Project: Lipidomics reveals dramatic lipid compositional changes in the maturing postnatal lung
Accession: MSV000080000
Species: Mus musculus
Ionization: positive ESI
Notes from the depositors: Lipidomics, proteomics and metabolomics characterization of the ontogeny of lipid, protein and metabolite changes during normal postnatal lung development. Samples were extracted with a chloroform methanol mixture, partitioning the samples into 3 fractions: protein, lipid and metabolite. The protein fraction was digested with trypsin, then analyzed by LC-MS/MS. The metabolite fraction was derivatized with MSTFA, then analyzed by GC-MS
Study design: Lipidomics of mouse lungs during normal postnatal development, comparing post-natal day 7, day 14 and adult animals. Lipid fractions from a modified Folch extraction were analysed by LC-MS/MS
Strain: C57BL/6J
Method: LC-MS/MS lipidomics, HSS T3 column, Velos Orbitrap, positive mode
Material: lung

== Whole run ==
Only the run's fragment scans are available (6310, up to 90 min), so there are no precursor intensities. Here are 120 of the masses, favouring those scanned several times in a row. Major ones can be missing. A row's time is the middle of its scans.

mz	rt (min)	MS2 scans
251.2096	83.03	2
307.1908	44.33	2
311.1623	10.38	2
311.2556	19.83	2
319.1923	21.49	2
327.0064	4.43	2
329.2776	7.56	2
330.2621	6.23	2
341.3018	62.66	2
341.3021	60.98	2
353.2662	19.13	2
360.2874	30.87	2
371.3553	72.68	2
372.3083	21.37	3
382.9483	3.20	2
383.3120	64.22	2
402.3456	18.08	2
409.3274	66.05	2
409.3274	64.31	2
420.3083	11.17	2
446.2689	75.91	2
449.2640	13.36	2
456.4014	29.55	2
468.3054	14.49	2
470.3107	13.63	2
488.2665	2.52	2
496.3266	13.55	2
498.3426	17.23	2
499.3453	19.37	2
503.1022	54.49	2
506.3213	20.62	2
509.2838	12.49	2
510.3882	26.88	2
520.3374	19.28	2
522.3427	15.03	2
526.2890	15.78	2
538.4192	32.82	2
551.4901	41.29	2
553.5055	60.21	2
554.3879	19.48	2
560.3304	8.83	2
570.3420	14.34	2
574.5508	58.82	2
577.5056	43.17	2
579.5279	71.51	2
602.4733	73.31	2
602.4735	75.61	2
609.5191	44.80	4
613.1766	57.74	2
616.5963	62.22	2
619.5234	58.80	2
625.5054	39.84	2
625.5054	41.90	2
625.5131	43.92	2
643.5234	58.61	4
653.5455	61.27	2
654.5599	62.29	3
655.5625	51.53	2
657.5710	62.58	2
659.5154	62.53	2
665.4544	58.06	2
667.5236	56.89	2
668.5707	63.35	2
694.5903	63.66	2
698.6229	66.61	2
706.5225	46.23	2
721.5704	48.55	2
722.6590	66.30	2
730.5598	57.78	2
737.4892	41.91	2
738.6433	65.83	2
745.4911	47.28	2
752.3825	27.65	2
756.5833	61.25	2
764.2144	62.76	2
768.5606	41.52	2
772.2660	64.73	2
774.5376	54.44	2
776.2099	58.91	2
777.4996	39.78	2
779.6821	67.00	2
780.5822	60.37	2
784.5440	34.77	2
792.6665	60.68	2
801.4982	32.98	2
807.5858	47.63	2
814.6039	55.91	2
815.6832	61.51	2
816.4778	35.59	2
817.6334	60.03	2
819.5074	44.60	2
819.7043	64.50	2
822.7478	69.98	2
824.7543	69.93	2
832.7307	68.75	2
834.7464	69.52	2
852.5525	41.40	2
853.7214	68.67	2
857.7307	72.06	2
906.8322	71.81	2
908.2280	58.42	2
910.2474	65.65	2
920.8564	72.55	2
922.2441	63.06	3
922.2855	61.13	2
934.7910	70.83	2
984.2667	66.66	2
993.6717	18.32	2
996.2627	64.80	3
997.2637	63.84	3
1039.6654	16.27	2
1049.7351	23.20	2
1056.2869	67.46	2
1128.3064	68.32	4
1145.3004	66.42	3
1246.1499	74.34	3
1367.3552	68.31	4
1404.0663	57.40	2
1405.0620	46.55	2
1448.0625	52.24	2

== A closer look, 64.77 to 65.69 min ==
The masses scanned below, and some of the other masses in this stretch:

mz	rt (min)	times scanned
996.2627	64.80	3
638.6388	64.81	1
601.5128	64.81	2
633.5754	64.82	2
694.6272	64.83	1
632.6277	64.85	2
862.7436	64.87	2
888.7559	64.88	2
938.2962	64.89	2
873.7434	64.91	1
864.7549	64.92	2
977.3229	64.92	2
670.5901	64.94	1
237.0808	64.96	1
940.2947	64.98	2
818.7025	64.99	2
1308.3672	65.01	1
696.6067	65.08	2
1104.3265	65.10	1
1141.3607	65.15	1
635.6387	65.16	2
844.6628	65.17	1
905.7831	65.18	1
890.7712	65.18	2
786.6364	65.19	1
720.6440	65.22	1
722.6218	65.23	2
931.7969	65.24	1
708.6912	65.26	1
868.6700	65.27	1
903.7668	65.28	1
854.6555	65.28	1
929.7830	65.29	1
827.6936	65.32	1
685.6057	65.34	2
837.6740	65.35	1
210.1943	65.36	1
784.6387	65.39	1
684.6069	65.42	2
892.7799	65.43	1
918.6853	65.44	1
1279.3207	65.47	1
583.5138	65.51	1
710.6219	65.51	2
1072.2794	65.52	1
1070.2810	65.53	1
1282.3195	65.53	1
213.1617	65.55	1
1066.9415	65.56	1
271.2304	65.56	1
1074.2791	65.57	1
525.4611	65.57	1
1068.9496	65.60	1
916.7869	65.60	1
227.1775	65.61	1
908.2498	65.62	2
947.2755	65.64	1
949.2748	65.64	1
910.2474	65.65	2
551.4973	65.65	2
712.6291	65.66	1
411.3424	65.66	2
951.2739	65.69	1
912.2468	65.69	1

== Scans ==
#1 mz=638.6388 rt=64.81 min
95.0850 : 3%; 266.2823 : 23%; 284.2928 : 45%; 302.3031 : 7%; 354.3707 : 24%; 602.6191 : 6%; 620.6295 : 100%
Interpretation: Probably Cer 41:0;O2, C41H83NO3, as [M+H]+.
Peak formulas, by exact mass: 266.2823 C18H36N+; 284.2928 C18H38NO+; 302.3031 C18H40NO2+; 354.3707 C23H48NO+; 602.6191 C41H80NO+ loss of 2 H2O; 620.6295 C41H82NO2+ loss of H2O

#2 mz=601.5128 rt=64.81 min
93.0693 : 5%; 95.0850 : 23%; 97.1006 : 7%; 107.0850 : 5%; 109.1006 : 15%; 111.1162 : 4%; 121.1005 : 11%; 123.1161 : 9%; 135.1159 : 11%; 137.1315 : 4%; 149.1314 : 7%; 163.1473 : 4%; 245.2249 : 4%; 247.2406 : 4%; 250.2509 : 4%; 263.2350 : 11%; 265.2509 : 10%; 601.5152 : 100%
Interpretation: C39H69O4+; most likely C39H70O5 as [M+H-H2O]+. No structure assigned.
Peak formulas, by exact mass: 93.0693 C7H9+; 95.0850 C7H11+; 97.1006 C7H13+; 107.0850 C8H11+; 109.1006 C8H13+; 111.1162 C8H15+; 121.1005 C9H13+; 123.1161 C9H15+; 135.1159 C10H15+; 137.1315 C10H17+; 149.1314 C11H17+; 163.1473 C12H19+; 245.2249 C18H29+; 247.2406 C18H31+; 263.2350 C18H31O+; 265.2509 C18H33O+; 601.5152 precursor

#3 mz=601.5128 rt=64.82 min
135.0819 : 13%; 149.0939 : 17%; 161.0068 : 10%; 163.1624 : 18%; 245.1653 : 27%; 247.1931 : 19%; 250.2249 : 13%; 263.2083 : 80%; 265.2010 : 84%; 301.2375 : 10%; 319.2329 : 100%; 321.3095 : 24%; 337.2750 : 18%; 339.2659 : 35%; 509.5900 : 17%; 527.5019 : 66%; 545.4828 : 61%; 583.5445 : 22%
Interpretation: Best ion formula, uncertain: C39H69O4+. A better scan would help confirm this. Some main peaks are unassigned, so the spectrum may be mixed.

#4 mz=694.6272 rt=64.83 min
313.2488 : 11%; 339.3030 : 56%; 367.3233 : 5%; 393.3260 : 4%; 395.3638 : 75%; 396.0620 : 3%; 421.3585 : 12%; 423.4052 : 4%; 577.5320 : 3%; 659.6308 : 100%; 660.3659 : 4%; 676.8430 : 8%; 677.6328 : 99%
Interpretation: Best ion formula, uncertain: C43H84NO5+. A better scan would help confirm this.

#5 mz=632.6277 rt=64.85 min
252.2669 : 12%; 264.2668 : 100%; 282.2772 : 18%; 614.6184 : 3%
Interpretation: ceramide; Cer 18:1;O2/24:0; C42H83NO3; [M+H-H2O]+. Double-bond positions are not determined.
Peak formulas, by exact mass: 252.2669 C17H34N+; 264.2668 C18H34N+; 282.2772 C18H36NO+

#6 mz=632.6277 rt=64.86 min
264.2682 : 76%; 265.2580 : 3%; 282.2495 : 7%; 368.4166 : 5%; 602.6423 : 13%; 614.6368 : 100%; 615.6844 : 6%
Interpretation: The fragments point to ceramide: Cer 18:1;O2/24:0, C42H83NO3, [M+H-H2O]+. Double-bond positions are not determined.
Peak formulas, by exact mass: 264.2682 C18H34N+

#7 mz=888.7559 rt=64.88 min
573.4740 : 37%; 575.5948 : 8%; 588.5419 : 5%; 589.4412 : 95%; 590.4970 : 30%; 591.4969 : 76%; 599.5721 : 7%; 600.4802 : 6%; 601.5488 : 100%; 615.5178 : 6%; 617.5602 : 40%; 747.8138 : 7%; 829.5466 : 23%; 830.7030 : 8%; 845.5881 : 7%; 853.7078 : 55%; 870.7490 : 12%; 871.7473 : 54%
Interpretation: Best ion formula, uncertain: C55H102NO7+. A better scan would help confirm this.

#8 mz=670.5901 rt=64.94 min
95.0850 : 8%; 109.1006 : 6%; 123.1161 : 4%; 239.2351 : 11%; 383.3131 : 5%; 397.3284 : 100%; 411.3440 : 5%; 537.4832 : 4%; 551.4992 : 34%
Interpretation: [M+NH4]+ of TG 37:0, C40H76O6 (rule-based lipid annotation).
Peak formulas, by exact mass: 95.0850 C7H11+; 109.1006 C8H13+; 239.2351 C16H31O+; 383.3131 C23H43O4+; 397.3284 C24H45O4+; 411.3440 C25H47O4+; 551.4992 C35H67O4+

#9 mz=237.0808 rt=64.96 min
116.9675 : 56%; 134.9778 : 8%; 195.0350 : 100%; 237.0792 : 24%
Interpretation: Likely inorganic or metal-containing ion.

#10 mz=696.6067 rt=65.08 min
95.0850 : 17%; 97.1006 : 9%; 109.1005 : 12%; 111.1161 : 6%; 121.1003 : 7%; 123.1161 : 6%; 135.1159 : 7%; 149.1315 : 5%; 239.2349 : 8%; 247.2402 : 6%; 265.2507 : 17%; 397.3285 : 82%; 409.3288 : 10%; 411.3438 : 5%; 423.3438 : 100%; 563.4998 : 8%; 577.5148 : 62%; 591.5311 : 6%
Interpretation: Level 3: TG 39:1 | C42H78O6 | [M+NH4]+. Only the total of carbons and double bonds is known.
Peak formulas, by exact mass: 95.0850 C7H11+; 97.1006 C7H13+; 109.1005 C8H13+; 111.1161 C8H15+; 121.1003 C9H13+; 123.1161 C9H15+; 135.1159 C10H15+; 149.1315 C11H17+; 239.2349 C16H31O+; 247.2402 C18H31+; 265.2507 C18H33O+; 397.3285 C24H45O4+; 409.3288 C25H45O4+; 411.3438 C25H47O4+; 423.3438 C26H47O4+; 563.4998 C36H67O4+; 577.5148 C37H69O4+; 591.5311 C38H71O4+

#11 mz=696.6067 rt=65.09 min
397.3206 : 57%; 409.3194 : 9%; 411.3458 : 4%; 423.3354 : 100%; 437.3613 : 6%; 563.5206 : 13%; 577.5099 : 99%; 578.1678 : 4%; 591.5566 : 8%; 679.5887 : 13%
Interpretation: Ion formula C42H82NO6+; adduct and structure open. A better scan would help confirm this.

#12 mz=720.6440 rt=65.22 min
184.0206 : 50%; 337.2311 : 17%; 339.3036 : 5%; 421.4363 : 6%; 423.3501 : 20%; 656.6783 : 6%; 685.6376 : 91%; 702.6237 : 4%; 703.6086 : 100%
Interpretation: Best ion formula, uncertain: C45H86NO5+.

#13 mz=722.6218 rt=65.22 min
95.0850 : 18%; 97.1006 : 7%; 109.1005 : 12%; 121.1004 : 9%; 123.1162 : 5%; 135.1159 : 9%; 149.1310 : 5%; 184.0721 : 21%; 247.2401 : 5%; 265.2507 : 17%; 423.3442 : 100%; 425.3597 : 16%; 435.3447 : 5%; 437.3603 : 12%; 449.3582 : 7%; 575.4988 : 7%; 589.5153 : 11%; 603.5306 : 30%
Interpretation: Lipid: TG 41:2 (C44H80O6, [M+NH4]+). Only the total of carbons and double bonds is known.
Peak formulas, by exact mass: 95.0850 C7H11+; 97.1006 C7H13+; 109.1005 C8H13+; 121.1004 C9H13+; 123.1162 C9H15+; 135.1159 C10H15+; 149.1310 C11H17+; 247.2401 C18H31+; 265.2507 C18H33O+; 423.3442 C26H47O4+; 425.3597 C26H49O4+; 435.3447 C27H47O4+; 437.3603 C27H49O4+; 449.3582 C28H49O4+; 575.4988 C37H67O4+; 589.5153 C38H69O4+; 603.5306 C39H71O4+

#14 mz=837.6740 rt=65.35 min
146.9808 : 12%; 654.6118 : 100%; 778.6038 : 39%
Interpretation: Probably SM 42:1;O2, C47H95N2O6P, as [M+Na]+.
Peak formulas, by exact mass: 146.9808 C2H5NaO4P+; 778.6038 C44H86NNaO6P+ loss of C3H9N

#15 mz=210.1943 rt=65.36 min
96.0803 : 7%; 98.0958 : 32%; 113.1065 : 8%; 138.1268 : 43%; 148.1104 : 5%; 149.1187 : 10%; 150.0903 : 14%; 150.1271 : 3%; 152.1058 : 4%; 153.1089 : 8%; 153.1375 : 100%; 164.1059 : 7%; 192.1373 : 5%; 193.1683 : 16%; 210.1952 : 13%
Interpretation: C12H24N3+; most likely C12H23N3 as [M+H]+. No structure assigned.
Peak formulas, by exact mass: 96.0803 C6H10N+; 98.0958 C6H12N+; 113.1065 C6H13N2+ loss of C6H11N; 138.1268 C9H16N+ loss of C3H8N2; 153.1375 C9H17N2+ loss of C3H7N; 193.1683 C12H21N2+ loss of NH3; 210.1952 precursor

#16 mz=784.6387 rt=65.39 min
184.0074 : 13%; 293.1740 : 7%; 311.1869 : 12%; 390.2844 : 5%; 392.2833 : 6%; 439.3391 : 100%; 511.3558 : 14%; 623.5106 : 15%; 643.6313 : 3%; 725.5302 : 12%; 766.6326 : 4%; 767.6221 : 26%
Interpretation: Best ion formula, uncertain: C49H86NO6+.
Peak formulas, by exact mass: 293.1740 C17H25O4+; 311.1869 C20H25NO2+•; 390.2844 C20H40NO6+; 439.3391 C26H47O5+; 623.5106 C37H69NO6+•

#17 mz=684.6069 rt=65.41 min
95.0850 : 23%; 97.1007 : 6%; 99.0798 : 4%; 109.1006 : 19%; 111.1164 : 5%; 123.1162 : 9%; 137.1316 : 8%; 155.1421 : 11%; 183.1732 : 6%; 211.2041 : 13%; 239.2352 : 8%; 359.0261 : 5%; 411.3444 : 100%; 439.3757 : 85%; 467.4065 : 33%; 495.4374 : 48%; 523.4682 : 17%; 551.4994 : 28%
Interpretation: Level 3: TG 38:0 | C41H78O6 | [M+NH4]+.
Peak formulas, by exact mass: 95.0850 C7H11+; 97.1007 C7H13+; 99.0798 C6H11O+; 109.1006 C8H13+; 111.1164 C8H15+; 123.1162 C9H15+; 137.1316 C10H17+; 155.1421 C10H19O+; 183.1732 C12H23O+; 211.2041 C14H27O+; 239.2352 C16H31O+; 411.3444 C25H47O4+; 439.3757 C27H51O4+; 467.4065 C29H55O4+; 495.4374 C31H59O4+; 523.4682 C33H63O4+; 551.4994 C35H67O4+

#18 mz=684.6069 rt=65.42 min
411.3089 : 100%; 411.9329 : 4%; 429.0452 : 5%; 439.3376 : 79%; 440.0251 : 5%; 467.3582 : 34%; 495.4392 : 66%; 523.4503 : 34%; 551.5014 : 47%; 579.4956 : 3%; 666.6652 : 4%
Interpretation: Best ion formula, uncertain: C41H82NO6+. Some main peaks are unassigned, so the spectrum may be mixed.

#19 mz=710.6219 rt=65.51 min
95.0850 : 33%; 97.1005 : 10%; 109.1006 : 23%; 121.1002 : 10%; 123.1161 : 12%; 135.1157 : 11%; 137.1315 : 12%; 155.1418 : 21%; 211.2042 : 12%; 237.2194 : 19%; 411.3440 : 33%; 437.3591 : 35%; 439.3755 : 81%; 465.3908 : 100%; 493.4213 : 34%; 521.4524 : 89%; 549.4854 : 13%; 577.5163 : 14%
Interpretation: Lipid: TG 40:1 (C43H80O6, [M+NH4]+). Sum composition; the individual chains are not resolved.
Peak formulas, by exact mass: 95.0850 C7H11+; 97.1005 C7H13+; 109.1006 C8H13+; 121.1002 C9H13+; 123.1161 C9H15+; 135.1157 C10H15+; 137.1315 C10H17+; 155.1418 C10H19O+; 211.2042 C14H27O+; 237.2194 C16H29O+; 411.3440 C25H47O4+; 437.3591 C27H49O4+; 439.3755 C27H51O4+; 465.3908 C29H53O4+; 493.4213 C31H57O4+; 521.4524 C33H61O4+; 549.4854 C35H65O4+; 577.5163 C37H69O4+

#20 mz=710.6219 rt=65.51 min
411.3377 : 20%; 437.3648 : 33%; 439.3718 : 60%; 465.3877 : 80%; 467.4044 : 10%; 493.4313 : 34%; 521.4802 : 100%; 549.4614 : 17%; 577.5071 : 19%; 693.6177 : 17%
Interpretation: Ion formula C43H84NO6+; adduct and structure open.

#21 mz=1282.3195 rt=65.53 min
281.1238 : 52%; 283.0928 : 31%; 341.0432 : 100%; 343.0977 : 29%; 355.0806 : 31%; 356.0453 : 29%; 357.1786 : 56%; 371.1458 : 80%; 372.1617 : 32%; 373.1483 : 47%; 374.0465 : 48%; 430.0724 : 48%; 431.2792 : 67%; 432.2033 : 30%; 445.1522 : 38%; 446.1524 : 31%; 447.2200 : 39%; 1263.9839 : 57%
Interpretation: Best ion formula, uncertain: C63H58Cl2N9O17+.

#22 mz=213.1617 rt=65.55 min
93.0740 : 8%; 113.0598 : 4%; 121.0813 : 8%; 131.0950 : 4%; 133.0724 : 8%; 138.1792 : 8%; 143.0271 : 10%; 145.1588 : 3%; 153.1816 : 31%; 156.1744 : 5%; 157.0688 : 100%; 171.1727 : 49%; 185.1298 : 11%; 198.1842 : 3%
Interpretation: Ion formula C16H21+; adduct and structure open. A better scan would help confirm this. Some main peaks are unassigned, so the spectrum may be mixed.

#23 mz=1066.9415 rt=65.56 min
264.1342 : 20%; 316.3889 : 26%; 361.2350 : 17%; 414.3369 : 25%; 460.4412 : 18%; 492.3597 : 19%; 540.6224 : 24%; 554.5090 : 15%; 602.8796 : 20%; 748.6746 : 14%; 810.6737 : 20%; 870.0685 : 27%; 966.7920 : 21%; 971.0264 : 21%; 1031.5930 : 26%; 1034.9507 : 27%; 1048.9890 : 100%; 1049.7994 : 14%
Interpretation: Ion formula C72H124NO4+; adduct and structure open. Another ion of the same compound would help confirm this. Some main peaks are unassigned, so the spectrum may be mixed.

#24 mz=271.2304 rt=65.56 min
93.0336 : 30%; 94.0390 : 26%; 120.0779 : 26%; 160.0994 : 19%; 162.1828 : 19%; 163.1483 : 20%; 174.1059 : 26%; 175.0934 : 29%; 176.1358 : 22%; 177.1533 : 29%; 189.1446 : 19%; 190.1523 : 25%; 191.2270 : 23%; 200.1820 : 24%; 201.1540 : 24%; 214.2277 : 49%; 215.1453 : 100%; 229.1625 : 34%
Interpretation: No annotation.

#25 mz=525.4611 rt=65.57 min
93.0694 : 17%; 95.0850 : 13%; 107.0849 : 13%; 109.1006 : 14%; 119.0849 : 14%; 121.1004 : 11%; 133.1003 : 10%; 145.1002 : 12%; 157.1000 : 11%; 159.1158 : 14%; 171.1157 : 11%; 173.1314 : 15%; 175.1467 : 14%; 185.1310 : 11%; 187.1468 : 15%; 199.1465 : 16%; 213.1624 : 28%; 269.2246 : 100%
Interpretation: [M+H]+ of C36H60O2; a weak lead is VAE 16:0, CCCCCCCCCCCCCCCC(=O)OCC=C(C)C=CC=C(C)C=CC1=C(C)CCCC1(C)C or something close to it. Likely class: Prenol lipids.
Peak formulas, by exact mass: 93.0694 C7H9+; 95.0850 C7H11+; 107.0849 C8H11+; 109.1006 C8H13+; 119.0849 C9H11+; 121.1004 C9H13+; 133.1003 C10H13+; 145.1002 C11H13+; 157.1000 C12H13+; 159.1158 C12H15+; 171.1157 C13H15+; 173.1314 C13H17+; 175.1467 C13H19+; 185.1310 C14H17+; 187.1468 C14H19+; 199.1465 C15H19+; 213.1624 C16H21+; 269.2246 C20H29+

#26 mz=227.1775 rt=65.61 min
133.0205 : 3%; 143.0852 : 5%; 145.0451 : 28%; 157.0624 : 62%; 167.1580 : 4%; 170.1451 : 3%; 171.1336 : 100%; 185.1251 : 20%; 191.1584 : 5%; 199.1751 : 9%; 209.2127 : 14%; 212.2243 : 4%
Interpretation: Ion formula C17H23+; adduct and structure open. A better scan would help confirm this. Some main peaks are unassigned, so the spectrum may be mixed.

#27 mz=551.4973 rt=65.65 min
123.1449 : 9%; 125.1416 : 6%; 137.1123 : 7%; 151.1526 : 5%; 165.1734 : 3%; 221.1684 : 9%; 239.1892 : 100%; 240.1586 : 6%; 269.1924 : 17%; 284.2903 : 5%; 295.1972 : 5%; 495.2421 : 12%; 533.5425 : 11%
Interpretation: Ion formula C35H67O4+; adduct and structure open. A better scan would help confirm this.

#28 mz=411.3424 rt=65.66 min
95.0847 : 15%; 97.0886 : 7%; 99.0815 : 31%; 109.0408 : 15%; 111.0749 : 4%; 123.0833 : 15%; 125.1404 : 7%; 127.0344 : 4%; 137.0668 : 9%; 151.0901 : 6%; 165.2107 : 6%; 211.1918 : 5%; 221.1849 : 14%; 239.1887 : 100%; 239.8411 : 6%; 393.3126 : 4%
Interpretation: Ion formula C25H47O4+; adduct and structure open. A better scan would help confirm this. Some main peaks are unassigned, so the spectrum may be mixed.

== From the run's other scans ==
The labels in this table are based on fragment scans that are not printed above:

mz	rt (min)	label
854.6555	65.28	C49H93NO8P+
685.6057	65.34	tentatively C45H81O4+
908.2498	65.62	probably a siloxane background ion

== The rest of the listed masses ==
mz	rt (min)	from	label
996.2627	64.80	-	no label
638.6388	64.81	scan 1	likely Cer 41:0;O2, C41H83NO3 [M+H]+
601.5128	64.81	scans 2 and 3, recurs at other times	probably C39H70O5 [M+H-H2O]+ (perhaps background, or a peak's tail)
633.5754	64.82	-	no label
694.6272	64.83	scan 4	tentatively C43H84NO5+
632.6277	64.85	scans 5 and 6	Cer 18:1;O2/24:0, C42H83NO3 [M+H-H2O]+
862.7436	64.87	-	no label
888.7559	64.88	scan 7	tentatively C55H102NO7+
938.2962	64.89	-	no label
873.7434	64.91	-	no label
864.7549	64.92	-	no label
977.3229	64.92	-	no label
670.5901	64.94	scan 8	TG 37:0, C40H76O6 [M+NH4]+
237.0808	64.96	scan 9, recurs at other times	probably an inorganic or metal-containing ion (perhaps background, or a peak's tail)
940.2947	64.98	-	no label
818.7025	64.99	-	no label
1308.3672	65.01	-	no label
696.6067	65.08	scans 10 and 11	TG 39:1, C42H78O6 [M+NH4]+
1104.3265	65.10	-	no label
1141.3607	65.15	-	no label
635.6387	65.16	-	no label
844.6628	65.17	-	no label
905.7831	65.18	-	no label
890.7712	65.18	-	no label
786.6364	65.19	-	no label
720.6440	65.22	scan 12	tentatively C45H86NO5+
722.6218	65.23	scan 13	TG 41:2, C44H80O6 [M+NH4]+
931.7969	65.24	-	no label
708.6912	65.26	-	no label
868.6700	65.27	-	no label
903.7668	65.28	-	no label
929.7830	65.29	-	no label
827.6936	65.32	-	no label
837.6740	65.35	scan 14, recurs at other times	likely SM 42:1;O2, C47H95N2O6P [M+Na]+ (perhaps background, or a peak's tail)
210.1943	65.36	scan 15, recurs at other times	probably C12H23N3 [M+H]+ (perhaps background, or a peak's tail)
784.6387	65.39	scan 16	tentatively C49H86NO6+
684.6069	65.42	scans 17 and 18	TG 38:0, C41H78O6 [M+NH4]+
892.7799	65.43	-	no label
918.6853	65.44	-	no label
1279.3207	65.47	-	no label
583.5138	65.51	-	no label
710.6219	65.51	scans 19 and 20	TG 40:1, C43H80O6 [M+NH4]+
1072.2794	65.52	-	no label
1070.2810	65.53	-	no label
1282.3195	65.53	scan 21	tentatively C63H58Cl2N9O17+
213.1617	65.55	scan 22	probably C16H21+ (the spectrum may be mixed)
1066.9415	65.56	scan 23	probably C72H124NO4+ (the spectrum may be mixed)
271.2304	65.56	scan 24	no label
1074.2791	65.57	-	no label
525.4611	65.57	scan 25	tentatively VAE 16:0 or an isomer, C36H60O2 [M+H]+
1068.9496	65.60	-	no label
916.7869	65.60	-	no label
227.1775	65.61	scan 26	probably C17H23+ (the spectrum may be mixed)
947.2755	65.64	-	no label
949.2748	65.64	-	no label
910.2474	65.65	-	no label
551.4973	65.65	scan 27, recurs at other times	probably C35H67O4+ (perhaps background, or a peak's tail)
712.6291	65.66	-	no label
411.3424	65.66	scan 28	probably C25H47O4+ (the spectrum may be mixed)
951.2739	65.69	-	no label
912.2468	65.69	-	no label